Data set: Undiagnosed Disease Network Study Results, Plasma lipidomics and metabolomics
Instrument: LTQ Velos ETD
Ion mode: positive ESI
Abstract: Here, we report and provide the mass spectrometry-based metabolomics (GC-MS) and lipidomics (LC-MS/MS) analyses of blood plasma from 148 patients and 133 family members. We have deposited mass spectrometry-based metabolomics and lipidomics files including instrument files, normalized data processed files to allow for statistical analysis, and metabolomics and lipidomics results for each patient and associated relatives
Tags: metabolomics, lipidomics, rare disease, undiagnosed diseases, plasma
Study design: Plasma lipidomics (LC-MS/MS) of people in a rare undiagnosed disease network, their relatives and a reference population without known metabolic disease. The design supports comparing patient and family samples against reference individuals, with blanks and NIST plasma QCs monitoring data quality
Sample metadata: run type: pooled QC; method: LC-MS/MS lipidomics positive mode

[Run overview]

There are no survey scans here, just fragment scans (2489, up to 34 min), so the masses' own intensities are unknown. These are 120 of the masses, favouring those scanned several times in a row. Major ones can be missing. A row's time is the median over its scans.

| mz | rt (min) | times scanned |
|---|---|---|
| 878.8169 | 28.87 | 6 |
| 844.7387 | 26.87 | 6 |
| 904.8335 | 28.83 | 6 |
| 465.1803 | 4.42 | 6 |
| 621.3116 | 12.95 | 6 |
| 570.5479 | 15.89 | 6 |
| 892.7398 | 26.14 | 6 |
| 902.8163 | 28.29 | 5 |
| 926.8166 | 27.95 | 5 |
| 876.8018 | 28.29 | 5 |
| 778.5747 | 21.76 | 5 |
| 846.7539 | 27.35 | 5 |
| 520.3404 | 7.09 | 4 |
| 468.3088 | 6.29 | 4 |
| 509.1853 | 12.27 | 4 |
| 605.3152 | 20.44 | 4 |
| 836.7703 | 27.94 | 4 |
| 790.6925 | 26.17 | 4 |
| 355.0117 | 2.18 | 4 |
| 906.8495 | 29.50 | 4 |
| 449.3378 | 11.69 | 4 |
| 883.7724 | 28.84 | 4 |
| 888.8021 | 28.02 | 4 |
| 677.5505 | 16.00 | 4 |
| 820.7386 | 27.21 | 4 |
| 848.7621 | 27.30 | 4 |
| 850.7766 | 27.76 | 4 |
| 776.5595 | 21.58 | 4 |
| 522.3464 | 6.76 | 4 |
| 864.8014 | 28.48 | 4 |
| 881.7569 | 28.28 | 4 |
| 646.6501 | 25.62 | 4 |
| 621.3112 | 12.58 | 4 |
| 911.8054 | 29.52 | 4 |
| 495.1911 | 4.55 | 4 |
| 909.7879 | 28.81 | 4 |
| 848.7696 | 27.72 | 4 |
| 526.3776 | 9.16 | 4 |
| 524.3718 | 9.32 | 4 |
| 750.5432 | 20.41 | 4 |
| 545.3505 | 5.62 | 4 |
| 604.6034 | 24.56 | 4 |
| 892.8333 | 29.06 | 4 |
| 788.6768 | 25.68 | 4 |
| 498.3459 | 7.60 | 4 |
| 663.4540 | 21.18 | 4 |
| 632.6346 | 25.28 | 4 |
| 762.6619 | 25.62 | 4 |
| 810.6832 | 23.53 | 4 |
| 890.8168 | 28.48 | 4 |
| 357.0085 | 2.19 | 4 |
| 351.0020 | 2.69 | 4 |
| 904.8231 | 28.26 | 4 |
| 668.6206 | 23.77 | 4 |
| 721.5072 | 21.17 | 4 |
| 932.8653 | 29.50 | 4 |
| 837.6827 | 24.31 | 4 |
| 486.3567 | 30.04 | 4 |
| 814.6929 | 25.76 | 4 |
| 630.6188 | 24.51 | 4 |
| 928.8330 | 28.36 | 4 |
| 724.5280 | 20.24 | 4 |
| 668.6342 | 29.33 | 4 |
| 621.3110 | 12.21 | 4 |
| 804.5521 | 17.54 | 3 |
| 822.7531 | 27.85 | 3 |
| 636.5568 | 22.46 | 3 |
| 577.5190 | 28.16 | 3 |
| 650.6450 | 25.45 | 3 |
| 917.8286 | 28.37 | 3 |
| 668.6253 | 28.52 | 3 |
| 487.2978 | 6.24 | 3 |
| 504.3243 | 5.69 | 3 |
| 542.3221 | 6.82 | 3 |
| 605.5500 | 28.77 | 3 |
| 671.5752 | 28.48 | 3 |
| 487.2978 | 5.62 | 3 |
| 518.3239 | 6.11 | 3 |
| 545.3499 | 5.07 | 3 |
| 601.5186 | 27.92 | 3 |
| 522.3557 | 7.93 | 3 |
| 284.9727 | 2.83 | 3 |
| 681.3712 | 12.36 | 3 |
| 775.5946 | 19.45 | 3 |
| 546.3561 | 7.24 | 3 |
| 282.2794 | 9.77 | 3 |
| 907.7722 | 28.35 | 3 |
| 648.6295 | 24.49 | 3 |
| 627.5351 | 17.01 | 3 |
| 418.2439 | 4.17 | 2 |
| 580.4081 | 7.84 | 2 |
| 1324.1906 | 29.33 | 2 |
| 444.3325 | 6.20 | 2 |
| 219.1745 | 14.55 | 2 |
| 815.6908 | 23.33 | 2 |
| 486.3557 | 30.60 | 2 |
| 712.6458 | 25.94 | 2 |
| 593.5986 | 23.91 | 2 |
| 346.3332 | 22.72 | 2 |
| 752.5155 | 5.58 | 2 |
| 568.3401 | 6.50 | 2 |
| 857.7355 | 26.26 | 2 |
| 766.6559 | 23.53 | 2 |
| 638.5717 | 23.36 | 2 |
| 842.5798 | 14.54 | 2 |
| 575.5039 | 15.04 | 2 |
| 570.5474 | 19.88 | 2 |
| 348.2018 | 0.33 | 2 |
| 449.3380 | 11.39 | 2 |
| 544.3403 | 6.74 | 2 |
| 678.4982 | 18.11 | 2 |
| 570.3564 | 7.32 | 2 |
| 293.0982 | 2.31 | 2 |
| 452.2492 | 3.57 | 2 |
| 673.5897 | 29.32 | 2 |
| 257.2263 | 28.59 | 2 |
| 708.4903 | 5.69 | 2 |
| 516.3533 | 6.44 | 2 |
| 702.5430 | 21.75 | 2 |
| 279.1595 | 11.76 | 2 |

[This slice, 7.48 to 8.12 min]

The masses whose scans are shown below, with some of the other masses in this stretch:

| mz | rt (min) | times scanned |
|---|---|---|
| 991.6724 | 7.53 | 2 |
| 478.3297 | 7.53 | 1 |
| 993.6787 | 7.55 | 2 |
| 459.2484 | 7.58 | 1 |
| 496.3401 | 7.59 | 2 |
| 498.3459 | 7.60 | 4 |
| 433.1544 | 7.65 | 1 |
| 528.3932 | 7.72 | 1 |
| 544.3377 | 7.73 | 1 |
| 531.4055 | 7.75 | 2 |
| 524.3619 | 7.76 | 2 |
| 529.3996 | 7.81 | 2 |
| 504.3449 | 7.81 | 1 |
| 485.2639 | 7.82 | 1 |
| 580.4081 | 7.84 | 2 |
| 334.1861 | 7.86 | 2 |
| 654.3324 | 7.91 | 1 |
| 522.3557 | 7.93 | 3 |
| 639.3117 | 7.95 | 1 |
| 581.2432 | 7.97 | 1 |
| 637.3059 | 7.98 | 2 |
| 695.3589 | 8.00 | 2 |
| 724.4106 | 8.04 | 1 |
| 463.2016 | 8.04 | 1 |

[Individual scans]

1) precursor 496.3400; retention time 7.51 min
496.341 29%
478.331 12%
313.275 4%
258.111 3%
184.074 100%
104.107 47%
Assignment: Level 3: LPC 16:0 | C24H50NO7P | [M+H]+.
Fragment ions:
m/z 104.107 C5H14NO+
m/z 184.074 C5H15NO4P+
m/z 478.331 C24H49NO6P+ loss of H2O
m/z 496.341 precursor

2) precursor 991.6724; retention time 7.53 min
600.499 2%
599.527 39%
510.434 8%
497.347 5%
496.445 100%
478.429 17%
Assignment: Appears at about the same time as scan 1, and together they fit one molecule, C24H50NO7P, as [M+H]+ there and [2M+H]+ here. The ion is then C48H101N2O14P2+.

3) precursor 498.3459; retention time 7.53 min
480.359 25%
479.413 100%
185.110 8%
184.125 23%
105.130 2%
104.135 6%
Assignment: Best ion formula, uncertain: C24H51NO7P+. The selected precursor is its M+2 isotope peak.

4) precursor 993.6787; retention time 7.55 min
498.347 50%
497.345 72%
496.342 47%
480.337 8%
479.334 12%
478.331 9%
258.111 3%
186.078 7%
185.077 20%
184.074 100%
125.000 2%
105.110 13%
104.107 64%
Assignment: Best ion formula, uncertain: C48H101N2O14P2+. The selected precursor is its M+2 isotope peak. (p = 0.84)

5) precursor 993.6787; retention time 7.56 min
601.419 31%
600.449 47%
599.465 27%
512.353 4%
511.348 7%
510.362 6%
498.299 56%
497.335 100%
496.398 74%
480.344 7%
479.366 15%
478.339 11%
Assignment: Best ion formula, uncertain: C48H101N2O14P2+. The selected precursor is its M+2 isotope peak. (p = 0.85)

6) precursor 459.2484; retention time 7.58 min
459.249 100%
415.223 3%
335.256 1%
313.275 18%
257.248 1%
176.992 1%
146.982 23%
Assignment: [M+Na]+ of C21H41O7P; a weak lead is C=COP(=O)(O)OCC(O)COC(=O)CCCCCCCCCCCCCCC or something close to it. (p = 0.51). Likely class: Glycerophospholipids.
Fragment ions:
m/z 146.982 C2H5NaO4P+
m/z 313.275 C19H37O3+ loss of C2H4NaO4P
m/z 415.223 C19H37NaO6P+ loss of C2H4O
m/z 459.249 precursor
Possible structures for C21H41O7P [M+Na]+ (probability):
C=COP(=O)(O)OCC(O)COC(=O)CCCCCCCCCCCCCCC 0.25
CCCCCCCCCCCCCCCC(=O)OCC(O)COP1(=O)OCCO1 (in silico) 0.10
not listed 0.65

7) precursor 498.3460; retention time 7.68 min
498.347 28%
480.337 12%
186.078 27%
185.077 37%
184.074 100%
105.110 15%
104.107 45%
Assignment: Best ion formula, uncertain: C24H51NO7P+. The selected precursor is its M+2 isotope peak. (p = 0.81)

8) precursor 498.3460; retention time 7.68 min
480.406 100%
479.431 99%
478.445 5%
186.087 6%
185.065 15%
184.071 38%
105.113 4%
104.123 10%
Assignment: Best ion formula, uncertain: C24H51NO7P+. The selected precursor is its M+2 isotope peak.

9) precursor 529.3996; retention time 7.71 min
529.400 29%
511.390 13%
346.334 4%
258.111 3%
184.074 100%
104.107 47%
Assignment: Precursor loses H2O to 511.390. Formula candidates: C32H53N2O4+ 0.79; C25H58N2O7P+ 0.19. Top candidate: [M+H]+ of C32H52N2O4. Under C32H53N2O4+: fragment formulas: 511.390 C32H51N2O3+, 104.107 C5H14NO+.

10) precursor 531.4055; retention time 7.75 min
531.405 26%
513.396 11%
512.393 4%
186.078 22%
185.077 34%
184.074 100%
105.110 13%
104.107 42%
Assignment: Precursor loses H2O to 513.396. Fragments with one fitting formula: 104.107 C5H14NO+. Commonly read as 104.107 (choline), though other structures fit.

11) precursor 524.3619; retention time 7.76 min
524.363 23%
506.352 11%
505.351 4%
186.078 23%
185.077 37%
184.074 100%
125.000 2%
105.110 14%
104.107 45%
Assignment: Ion formula C26H53NO7P+; adduct and structure open. (p = 0.97) Likely class: Glycerophospholipids. The selected precursor is its M+2 isotope peak.

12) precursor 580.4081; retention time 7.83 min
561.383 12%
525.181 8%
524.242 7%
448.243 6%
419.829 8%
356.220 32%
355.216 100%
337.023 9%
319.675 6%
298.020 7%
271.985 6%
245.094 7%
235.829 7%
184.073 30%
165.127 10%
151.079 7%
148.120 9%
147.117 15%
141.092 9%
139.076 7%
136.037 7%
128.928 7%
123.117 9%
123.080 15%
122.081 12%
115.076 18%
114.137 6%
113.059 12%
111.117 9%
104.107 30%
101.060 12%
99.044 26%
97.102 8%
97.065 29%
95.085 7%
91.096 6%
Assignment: Best ion formula, uncertain: C28H59N3O7P+. A better scan would help confirm this. (p = 0.72).
Fragment ions:
m/z 95.085 C7H11+
m/z 97.065 C6H9O+
m/z 97.102 C7H13+
m/z 99.044 C5H7O2+
m/z 101.060 C5H9O2+
m/z 104.107 C5H14NO+
m/z 111.117 C8H15+
m/z 113.059 C6H9O2+
m/z 115.076 C6H11O2+
m/z 122.081 C4H12NO3+
m/z 123.080 C8H11O+
m/z 123.117 C9H15+
m/z 139.076 C8H11O2+
m/z 141.092 C8H13O2+
m/z 147.117 C11H15+
m/z 165.127 C11H17O+
m/z 184.073 C5H15NO4P+
m/z 245.094 C11H18O4P+

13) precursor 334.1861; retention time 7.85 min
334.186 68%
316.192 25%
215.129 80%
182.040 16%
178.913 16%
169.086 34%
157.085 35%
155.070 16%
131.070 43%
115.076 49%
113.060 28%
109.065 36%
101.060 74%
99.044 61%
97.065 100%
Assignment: Best ion formula, uncertain: C15H28NO7+. A better scan would help confirm this. (p = 0.69).
Fragment ions:
m/z 97.065 C6H9O+
m/z 99.044 C5H7O2+
m/z 101.060 C5H9O2+
m/z 109.065 C7H9O+
m/z 113.060 C6H9O2+
m/z 115.076 C6H11O2+
m/z 131.070 C6H11O3+
m/z 155.070 C8H11O3+ loss of C7H17NO4
m/z 157.085 C8H13O3+ loss of C7H15NO4
m/z 169.086 C9H13O3+ loss of C6H15NO4
m/z 215.129 C11H19O4+ loss of C4H9NO3
m/z 334.186 precursor

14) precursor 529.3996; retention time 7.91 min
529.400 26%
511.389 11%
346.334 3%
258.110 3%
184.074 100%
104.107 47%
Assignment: Precursor loses H2O to 511.389. Formula candidates: C32H53N2O4+ 0.79; C25H58N2O7P+ 0.19. Top candidate: [M+H]+ of C32H52N2O4. Under C32H53N2O4+: fragments: 511.389 C32H51N2O3+, 104.107 C5H14NO+.

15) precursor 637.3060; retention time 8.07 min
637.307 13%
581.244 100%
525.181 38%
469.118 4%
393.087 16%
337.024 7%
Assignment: Best ion formula, uncertain: C33H51O8P2+. This ion alone may not settle the call. (p = 0.70).
Fragment ions:
m/z 337.024 C11H15O8P2+
m/z 393.087 C15H23O8P2+
m/z 469.118 C21H27O8P2+ loss of C12H24
m/z 525.181 C25H35O8P2+ loss of C8H16
m/z 581.244 C29H43O8P2+ loss of C4H8
m/z 637.307 precursor

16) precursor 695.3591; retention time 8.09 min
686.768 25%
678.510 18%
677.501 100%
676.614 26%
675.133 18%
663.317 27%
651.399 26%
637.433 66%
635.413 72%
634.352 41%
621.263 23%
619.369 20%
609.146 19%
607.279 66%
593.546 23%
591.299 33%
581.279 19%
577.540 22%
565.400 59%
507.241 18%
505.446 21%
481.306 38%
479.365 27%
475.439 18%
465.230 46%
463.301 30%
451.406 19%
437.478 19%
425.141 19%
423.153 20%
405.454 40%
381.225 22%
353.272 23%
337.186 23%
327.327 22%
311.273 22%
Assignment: Best ion formula, uncertain: C35H57N2O8P2+. This ion alone may not settle the call.

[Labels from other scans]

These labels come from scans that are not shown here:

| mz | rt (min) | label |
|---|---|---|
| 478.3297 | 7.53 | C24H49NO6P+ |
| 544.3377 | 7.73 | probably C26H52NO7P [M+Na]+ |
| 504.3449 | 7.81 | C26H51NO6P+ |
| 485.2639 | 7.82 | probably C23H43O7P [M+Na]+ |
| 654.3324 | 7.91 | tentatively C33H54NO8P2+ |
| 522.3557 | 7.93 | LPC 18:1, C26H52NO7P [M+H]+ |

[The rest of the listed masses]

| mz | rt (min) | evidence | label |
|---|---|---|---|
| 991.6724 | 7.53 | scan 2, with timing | probably [2M+H]+ of the molecule that gives 496.3401 (LPC 16:0) |
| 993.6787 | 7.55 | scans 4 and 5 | perhaps an isotope peak of C48H101N2O14P2+ |
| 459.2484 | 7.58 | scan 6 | tentatively C=COP(=O)(O)OCC(O)COC(=O)CCCCCCCCCCCCCCC or an isomer, C21H41O7P [M+Na]+ |
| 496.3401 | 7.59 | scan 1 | LPC 16:0, C24H50NO7P [M+H]+ |
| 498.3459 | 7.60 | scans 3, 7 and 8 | perhaps an isotope peak of C24H51NO7P+ |
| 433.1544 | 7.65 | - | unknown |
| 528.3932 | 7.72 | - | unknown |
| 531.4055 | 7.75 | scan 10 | unknown |
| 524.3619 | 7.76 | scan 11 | perhaps an isotope peak of C26H53NO7P+ |
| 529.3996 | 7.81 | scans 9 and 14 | unknown |
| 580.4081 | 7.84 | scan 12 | tentatively C28H59N3O7P+ |
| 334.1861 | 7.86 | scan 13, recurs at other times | tentatively C15H28NO7+ (perhaps background, or a peak's tail) |
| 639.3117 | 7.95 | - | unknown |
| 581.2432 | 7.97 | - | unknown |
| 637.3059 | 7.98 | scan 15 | tentatively C33H51O8P2+ |
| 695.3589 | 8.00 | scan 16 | tentatively C35H57N2O8P2+ |
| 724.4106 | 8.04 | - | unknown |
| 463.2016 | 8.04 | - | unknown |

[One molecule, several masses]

- At 7.59 min, 2 masses probably come from one molecule, LPC 16:0 (C24H50NO7P): 496.3401 [M+H]+ and 991.6724 [2M+H]+.